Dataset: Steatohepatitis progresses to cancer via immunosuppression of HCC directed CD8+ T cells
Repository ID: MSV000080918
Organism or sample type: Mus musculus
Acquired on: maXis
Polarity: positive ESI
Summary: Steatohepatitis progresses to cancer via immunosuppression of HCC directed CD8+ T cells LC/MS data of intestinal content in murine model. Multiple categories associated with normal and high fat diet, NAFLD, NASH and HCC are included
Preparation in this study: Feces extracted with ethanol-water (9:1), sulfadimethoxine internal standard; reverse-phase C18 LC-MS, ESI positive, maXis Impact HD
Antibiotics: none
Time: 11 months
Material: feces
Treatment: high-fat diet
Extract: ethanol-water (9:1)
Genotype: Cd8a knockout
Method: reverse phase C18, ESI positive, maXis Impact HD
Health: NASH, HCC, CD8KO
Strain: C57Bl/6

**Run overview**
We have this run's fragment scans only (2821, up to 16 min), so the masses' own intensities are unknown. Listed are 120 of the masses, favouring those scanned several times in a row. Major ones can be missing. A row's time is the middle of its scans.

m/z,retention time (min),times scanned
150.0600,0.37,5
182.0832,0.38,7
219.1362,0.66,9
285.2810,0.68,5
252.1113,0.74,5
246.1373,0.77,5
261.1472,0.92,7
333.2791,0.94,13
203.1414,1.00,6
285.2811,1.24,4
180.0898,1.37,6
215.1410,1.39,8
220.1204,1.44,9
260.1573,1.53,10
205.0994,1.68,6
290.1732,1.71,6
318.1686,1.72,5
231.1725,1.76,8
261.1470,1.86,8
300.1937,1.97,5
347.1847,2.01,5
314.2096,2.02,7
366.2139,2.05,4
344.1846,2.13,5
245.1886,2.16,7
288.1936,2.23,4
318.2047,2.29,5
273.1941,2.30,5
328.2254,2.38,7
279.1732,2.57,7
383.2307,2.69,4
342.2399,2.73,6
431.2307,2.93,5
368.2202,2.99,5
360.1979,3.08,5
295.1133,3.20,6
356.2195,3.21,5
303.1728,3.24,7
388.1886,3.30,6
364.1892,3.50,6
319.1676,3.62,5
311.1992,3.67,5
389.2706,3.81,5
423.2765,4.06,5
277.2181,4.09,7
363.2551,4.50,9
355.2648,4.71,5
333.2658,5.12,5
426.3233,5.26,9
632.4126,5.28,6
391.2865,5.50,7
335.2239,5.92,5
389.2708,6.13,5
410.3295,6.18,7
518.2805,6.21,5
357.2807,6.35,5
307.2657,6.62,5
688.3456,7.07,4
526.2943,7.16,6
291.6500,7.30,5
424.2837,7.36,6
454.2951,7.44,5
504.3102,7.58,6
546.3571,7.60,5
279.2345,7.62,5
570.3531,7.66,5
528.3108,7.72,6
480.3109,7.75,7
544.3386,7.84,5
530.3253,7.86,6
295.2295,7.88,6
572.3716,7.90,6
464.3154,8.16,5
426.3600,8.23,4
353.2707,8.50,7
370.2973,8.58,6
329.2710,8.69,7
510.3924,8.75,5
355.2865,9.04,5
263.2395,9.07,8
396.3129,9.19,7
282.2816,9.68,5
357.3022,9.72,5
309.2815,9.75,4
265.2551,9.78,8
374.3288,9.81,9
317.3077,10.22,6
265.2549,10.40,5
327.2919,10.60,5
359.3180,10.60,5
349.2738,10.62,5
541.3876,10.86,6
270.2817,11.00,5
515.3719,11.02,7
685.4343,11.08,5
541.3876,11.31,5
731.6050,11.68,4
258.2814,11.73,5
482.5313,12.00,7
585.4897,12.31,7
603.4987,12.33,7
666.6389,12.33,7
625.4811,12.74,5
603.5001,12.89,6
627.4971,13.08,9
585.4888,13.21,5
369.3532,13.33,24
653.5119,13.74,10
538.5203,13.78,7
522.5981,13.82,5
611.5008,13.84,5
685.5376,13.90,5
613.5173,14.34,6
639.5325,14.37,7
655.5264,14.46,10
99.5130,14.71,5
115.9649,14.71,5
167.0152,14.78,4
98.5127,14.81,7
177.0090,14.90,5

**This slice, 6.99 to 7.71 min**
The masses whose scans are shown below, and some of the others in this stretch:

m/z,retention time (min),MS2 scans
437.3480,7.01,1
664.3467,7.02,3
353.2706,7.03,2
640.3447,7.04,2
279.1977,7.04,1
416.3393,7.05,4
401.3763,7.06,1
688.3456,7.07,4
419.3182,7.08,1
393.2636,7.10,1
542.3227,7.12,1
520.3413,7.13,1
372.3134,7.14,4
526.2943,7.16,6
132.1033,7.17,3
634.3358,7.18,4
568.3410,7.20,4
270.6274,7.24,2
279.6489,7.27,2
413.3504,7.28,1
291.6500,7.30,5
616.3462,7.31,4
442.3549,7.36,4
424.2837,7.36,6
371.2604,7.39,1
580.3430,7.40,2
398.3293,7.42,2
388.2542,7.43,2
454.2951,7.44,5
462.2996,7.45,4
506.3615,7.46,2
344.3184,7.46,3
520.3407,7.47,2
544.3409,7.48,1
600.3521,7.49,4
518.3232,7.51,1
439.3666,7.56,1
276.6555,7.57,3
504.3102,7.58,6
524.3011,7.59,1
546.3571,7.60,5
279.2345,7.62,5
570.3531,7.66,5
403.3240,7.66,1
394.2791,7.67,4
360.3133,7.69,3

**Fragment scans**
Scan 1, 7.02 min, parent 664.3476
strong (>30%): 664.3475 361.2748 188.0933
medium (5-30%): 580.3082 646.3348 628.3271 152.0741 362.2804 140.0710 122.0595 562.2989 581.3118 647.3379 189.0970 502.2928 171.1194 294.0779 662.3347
Tentative composition C31H55NO12P+.
Peak formulas, by exact mass:
  122.0595 = C7H8NO+
  140.0710 = C7H10NO2+
  171.1194 = C13H15+
  188.0933 = C8H14NO4+
  361.2748 = C23H37O3+
  502.2928 = C25H45NO7P+
  628.3271 = C31H51NO10P+ loss of 2 H2O
  646.3348 = C31H53NO11P+ loss of H2O
  664.3475 = C31H55NO12P+ precursor

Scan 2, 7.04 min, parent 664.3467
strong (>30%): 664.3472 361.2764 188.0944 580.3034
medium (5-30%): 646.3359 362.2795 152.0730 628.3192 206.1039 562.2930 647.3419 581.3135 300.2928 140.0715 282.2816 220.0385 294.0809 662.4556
Ion C31H55NO12P+, likely [M+H]+ of C31H54NO12P; structure open.
Peak formulas, by exact mass:
  140.0715 = C7H10NO2+
  152.0730 = C8H10NO2+
  188.0944 = C8H14NO4+
  206.1039 = C8H16NO5+
  282.2816 = C18H36NO+
  300.2928 = C18H38NO2+
  361.2764 = C23H37O3+
  580.3034 = C30H47NO8P+
  581.3135 = C27H50O11P+ loss of C4H5NO
  646.3359 = C31H53NO11P+ loss of H2O
  664.3472 = C31H55NO12P+ precursor
Chance of each structure for C31H54NO12P [M+H]+:
  CCCCCC=CCC=CCC=CCC=CCCCC(=O)OC(CO)COP(=O)(O)OCCNCC1(O)OCC(O)C(O)C1O (in silico), p=0.08
  CCCCCC=CCC=CCC=CCC=CCCCC(=O)OCC(O)COP(=O)(O)OCCNCC1(O)OCC(O)C(O)C1O (in silico), p=0.06
  not listed, p=0.86

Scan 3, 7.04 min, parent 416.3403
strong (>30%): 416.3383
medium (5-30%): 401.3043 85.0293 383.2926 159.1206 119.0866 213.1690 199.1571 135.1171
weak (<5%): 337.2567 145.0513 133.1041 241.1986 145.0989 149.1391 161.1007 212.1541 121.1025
Tentative composition C23H46NO5+. This scan alone may not settle the call.

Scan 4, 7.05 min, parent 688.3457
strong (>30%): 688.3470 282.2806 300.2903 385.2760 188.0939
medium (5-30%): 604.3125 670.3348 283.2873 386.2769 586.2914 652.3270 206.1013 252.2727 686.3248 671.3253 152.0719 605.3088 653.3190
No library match. Ranked ion formulas (unconfirmed): C41H48F2NO6+, score 0.80; C35H50N3O11+, score 0.15. Under C41H48F2NO6+: fragments: 671.3253 C41H45F2O6+, 670.3348 C41H46F2NO5+, 652.3270 C41H44F2NO4+, 300.2903 C18H38NO2+, 282.2806 C18H36NO+, 252.2727 C17H34N+, 188.0939 C8H14NO4+. Neutral losses: NH3 to 671.3253, H2O to 670.3348, 2 H2O to 652.3270.

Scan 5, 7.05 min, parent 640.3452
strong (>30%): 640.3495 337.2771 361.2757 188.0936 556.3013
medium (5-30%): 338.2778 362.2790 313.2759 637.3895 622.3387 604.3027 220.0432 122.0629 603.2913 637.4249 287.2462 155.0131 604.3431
Tentatively Hexosyl LPE 18:2, CCCCCC=CCC=CCCCCCCCC(=O)OC(CO)COP(=O)(O)OCCNC1OC(CO)C(O)C(O)C1O or a related isomer (C29H54NO12P, [M+H]+). This scan alone may not settle the call.
Peak formulas, by exact mass:
  188.0936 = C8H14NO4+
  313.2759 = C19H37O3+
  337.2771 = C21H37O3+
  361.2757 = C23H37O3+
  556.3013 = C28H47NO8P+
  622.3387 = C29H53NO11P+ loss of H2O
  640.3495 = C29H55NO12P+ precursor
Chance of each structure for C29H54NO12P [M+H]+:
  Hexosyl LPE 18:2, CCCCCC=CCC=CCCCCCCCC(=O)OC(CO)COP(=O)(O)OCCNC1OC(CO)C(O)C(O)C1O, p=0.22
  CCCCCC=CCC=CCCCCCCCC(=O)OC(CO)COP(=O)(O)OCCNCC1(O)OCC(O)C(O)C1O, p=0.15
  CCCCCC=CCC=CCCCCCCCC(=O)OCC(O)COP(=O)(O)OCCNCC1(O)OCC(O)C(O)C1O, p=0.11
  not listed, p=0.52

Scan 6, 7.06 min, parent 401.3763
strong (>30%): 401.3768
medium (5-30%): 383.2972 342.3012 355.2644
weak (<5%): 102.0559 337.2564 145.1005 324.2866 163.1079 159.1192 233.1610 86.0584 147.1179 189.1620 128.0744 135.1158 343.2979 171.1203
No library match. No formula scored well. Neutral losses: C3H9N to 342.3012. Fragments with one fitting formula: 102.0559 C4H8NO2+.

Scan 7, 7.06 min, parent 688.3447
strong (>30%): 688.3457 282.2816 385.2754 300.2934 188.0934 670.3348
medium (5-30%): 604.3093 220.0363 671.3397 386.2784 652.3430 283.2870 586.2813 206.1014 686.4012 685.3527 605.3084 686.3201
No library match. Ranked ion formulas (unconfirmed): C39H47FN3O7+, score 0.72; C35H50N3O11+, score 0.14; C42H46N3O6+, score 0.14. The first would be C39H46FN3O7 as [M+H]+. Under C39H47FN3O7+: fragment formulas: 670.3348 C39H45FN3O6+, 282.2816 C18H36NO+, 206.1014 C8H16NO5+, 188.0934 C8H14NO4+. Neutral losses: H2O to 670.3348.

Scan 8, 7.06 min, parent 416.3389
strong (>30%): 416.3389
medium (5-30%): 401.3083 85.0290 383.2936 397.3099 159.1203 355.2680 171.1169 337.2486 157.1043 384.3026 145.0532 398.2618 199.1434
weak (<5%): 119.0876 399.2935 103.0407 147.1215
Tentative composition C23H46NO5+. This scan alone may not settle the call.

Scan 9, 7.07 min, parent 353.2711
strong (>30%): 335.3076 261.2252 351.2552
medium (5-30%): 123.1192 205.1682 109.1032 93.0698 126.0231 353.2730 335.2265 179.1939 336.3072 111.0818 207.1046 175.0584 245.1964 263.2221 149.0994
The ion is C21H37O4+. This scan alone may not settle the call.

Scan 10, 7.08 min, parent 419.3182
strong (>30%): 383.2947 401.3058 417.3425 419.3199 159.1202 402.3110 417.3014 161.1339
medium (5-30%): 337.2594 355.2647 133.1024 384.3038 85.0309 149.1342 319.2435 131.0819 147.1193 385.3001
The ion is C26H43O4+.
Peak formulas, by exact mass:
  133.1024 = C10H13+
  147.1193 = C11H15+
  149.1342 = C11H17+
  161.1339 = C12H17+
  319.2435 = C24H31+
  355.2647 = C24H35O2+
  383.2947 = C26H39O2+ loss of 2 H2O
  401.3058 = C26H41O3+ loss of H2O
  419.3199 = C26H43O4+ precursor

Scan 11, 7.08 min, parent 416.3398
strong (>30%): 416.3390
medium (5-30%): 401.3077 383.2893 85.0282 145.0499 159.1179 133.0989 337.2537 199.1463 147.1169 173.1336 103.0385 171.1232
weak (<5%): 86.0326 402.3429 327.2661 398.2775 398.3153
Tentative composition C23H46NO5+. This scan alone may not settle the call.

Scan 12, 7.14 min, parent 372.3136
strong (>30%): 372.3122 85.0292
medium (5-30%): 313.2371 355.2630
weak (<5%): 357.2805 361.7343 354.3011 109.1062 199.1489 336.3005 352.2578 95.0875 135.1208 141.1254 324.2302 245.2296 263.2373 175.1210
Tentative composition C21H42NO4+.
Peak formulas, by exact mass:
  85.0292 = C4H5O2+
  95.0875 = C7H11+
  199.1489 = C15H19+
  245.2296 = C18H29+
  263.2373 = C18H31O+
  313.2371 = C18H33O4+ loss of C3H9N
  354.3011 = C21H40NO3+ loss of H2O

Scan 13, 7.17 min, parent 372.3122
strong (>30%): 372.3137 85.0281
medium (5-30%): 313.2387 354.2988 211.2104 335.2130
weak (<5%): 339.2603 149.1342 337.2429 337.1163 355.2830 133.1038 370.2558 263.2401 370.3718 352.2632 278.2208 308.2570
The ion is C21H42NO4+. Class: Fatty Acyls.
Peak formulas, by exact mass:
  85.0281 = C4H5O2+
  149.1342 = C11H17+
  263.2401 = C18H31O+
  308.2570 = C19H34NO2+
  313.2387 = C18H33O4+ loss of C3H9N
  354.2988 = C21H40NO3+ loss of H2O
  355.2830 = C21H39O4+ loss of NH3
  372.3137 = C21H42NO4+ precursor

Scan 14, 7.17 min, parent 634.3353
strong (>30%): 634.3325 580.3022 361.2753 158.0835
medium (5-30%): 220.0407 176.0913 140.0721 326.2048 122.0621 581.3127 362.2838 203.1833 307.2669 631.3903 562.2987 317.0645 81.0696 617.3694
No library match. No formula scored well. Neutral losses: 3 H2O to 580.3022.

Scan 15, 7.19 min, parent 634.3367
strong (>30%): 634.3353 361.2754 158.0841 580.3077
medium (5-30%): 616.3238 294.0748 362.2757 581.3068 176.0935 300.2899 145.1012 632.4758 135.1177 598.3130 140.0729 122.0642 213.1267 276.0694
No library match. Ranked ion formulas (unconfirmed): C32H48N3O10+, score 0.24. Neutral losses: H2O to 616.3238, 2 H2O to 598.3130, 3 H2O to 580.3077. Fragments with one fitting formula: 140.0729 C7H10NO2+.

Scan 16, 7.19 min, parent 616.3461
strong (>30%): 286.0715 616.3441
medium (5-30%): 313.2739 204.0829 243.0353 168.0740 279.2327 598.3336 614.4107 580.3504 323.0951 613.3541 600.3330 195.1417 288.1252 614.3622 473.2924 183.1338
Ion C27H55NO12P+, likely [M+H]+ of C27H54NO12P; structure open. Class: Glycerophospholipids. This scan alone may not settle the call.
Peak formulas, by exact mass:
  204.0829 = C15H10N+
  279.2327 = C18H31O2+
  313.2739 = C19H37O3+
  473.2924 = C21H46O9P+
  598.3336 = C27H53NO11P+ loss of H2O
  616.3441 = C27H55NO12P+ precursor
Chance of each structure for C27H54NO12P [M+H]+:
  CCCCCCCCCCCCCCCC(=O)OCC(O)COP(=O)(O)OCCNCC1(O)OCC(O)C(O)C1O, p=0.28
  CCCCCCCCCCCCCCCC(=O)OC(CO)COP(=O)(O)OCCNCC1(O)OCC(O)C(O)C1O, p=0.09
  not listed, p=0.63

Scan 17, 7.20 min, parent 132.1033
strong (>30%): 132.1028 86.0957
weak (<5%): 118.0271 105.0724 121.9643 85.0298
Ion C6H14NO2+, likely [M+H]+ of C6H13NO2; structure open.
Peak formulas, by exact mass:
  86.0957 = C5H12N+ loss of CH2O2
  132.1028 = C6H14NO2+ precursor

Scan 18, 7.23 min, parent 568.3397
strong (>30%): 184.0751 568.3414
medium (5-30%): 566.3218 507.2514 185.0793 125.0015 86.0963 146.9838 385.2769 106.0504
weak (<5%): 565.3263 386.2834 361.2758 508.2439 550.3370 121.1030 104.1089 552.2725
The ion is C30H51NO7P+. Class: Glycerophospholipids.
Peak formulas, by exact mass:
  86.0963 = C5H12N+
  106.0504 = C3H8NO3+
  125.0015 = C2H6O4P+
  146.9838 = C4H4O4P+
  568.3414 = C30H51NO7P+ precursor

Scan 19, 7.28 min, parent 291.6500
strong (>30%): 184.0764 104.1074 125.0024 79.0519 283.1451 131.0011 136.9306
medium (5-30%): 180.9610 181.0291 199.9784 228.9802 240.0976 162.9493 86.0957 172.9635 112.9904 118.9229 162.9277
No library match. No formula scored well. Fragments with one fitting formula: 86.0957 C5H12N+. Commonly read as 86.0957 (leucine or isoleucine immonium), though other structures fit.

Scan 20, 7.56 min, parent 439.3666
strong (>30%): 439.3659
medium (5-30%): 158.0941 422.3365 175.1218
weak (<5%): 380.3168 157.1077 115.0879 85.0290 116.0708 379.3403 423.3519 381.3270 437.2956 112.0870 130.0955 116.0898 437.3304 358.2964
Likely the lipid FA 18:1 amide of arginine (C24H46N4O3, [M+H]+).
Peak formulas, by exact mass:
  85.0290 = C4H5O2+
  112.0870 = C5H10N3+
  115.0879 = C5H11N2O+
  116.0708 = C5H10NO2+
  157.1077 = C6H13N4O+
  158.0941 = C6H12N3O2+
  380.3168 = C23H42NO3+ loss of CH5N3
  381.3270 = C21H41N4O2+ loss of C3H6O
  422.3365 = C24H44N3O3+ loss of NH3
  439.3659 = C24H47N4O3+ precursor

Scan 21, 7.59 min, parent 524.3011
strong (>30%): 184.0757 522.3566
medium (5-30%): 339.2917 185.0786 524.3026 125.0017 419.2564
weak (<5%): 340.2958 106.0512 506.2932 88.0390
Ion C24H47NO9P+, likely [M+H]+ of C24H46NO9P; structure open.
Peak formulas, by exact mass:
  125.0017 = C2H6O4P+
  339.2917 = C21H39O3+
  419.2564 = C21H40O6P+
  524.3026 = C24H47NO9P+ precursor

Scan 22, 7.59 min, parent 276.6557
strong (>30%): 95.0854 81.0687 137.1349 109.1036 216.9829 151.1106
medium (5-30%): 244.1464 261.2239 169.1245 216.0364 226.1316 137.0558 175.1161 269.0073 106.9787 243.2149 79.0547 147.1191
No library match. No formula scored well.

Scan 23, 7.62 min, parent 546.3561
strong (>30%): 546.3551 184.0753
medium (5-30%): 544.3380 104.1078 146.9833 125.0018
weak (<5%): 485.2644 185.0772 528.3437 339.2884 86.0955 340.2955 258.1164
Likely the lipid LPC 20:3 (C28H52NO7P, [M+H]+).
Peak formulas, by exact mass:
  104.1078 = C5H14NO+
  125.0018 = C2H6O4P+
  146.9833 = C4H4O4P+
  339.2884 = C21H39O3+
  528.3437 = C28H51NO6P+ loss of H2O
  546.3551 = C28H53NO7P+ precursor

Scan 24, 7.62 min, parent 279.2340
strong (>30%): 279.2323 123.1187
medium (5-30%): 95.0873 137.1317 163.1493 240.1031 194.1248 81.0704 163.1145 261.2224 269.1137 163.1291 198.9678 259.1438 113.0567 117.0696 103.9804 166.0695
A weak lead: FA 18:3, C18H30O2, [M+H]+.

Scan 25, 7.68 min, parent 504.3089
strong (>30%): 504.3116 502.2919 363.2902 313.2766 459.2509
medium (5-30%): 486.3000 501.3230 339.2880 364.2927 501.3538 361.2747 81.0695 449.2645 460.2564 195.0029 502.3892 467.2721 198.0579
Tentative composition C25H47NO7P+.
Peak formulas, by exact mass:
  81.0695 = C6H9+
  198.0579 = C12H8NO2+
  313.2766 = C19H37O3+
  339.2880 = C21H39O3+
  361.2747 = C23H37O3+
  363.2902 = C23H39O3+
  449.2645 = C22H42O7P+ loss of C3H5N
  459.2509 = C23H40O7P+ loss of C2H7N
  486.3000 = C25H45NO6P+ loss of H2O
  504.3116 = C25H47NO7P+ precursor

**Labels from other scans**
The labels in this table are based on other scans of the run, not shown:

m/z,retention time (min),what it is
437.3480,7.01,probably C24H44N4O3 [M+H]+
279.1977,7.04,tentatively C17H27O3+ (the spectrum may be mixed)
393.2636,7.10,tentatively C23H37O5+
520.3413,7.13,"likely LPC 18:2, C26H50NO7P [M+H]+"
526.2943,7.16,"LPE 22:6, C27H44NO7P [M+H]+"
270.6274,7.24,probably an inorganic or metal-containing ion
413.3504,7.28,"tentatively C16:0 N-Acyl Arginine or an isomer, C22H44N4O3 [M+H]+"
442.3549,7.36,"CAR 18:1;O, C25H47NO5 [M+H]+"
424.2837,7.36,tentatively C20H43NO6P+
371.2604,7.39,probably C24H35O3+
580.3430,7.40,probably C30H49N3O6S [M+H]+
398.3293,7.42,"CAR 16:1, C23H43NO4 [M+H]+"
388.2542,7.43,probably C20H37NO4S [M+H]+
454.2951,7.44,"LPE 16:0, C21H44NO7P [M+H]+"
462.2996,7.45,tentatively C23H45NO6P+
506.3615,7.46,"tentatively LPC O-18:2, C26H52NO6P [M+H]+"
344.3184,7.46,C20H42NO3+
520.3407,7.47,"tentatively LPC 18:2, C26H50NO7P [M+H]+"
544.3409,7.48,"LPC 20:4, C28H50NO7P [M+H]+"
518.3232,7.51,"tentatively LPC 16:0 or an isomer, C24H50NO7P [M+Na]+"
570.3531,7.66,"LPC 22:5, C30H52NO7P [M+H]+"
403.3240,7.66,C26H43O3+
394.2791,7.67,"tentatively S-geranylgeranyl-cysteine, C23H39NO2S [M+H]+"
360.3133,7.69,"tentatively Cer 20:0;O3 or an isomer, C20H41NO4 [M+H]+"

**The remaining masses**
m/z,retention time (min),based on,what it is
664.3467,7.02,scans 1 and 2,probably C31H54NO12P [M+H]+
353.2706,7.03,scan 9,probably C21H37O4+
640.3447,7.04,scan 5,"tentatively Hexosyl LPE 18:2 or an isomer, C29H54NO12P [M+H]+"
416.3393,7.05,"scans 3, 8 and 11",tentatively C23H46NO5+
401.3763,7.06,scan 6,unknown
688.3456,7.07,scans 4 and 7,unknown
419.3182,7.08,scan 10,C26H43O4+
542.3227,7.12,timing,probably [M+Na]+ of the molecule that gives 520.3413 (likely LPC 18:2)
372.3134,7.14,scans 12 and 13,tentatively C21H42NO4+
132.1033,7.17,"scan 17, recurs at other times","probably C6H13NO2 [M+H]+ (perhaps background, or a peak's tail)"
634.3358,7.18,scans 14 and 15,unknown
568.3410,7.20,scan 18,C30H51NO7P+
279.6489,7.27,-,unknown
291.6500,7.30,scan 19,unknown
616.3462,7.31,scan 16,probably C27H54NO12P [M+H]+
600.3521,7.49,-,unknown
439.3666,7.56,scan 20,"likely FA 18:1 amide of arginine, C24H46N4O3 [M+H]+"
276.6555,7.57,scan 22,unknown
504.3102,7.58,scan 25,tentatively C25H47NO7P+
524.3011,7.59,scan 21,probably C24H46NO9P [M+H]+
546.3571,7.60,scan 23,"likely LPC 20:3, C28H52NO7P [M+H]+"
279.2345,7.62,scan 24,"tentatively FA 18:3, C18H30O2 [M+H]+"

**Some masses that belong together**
- At 7.13 min, 2 masses probably come from one molecule, likely LPC 18:2 (C26H50NO7P): 520.3413 [M+H]+ and 542.3227 [M+Na]+.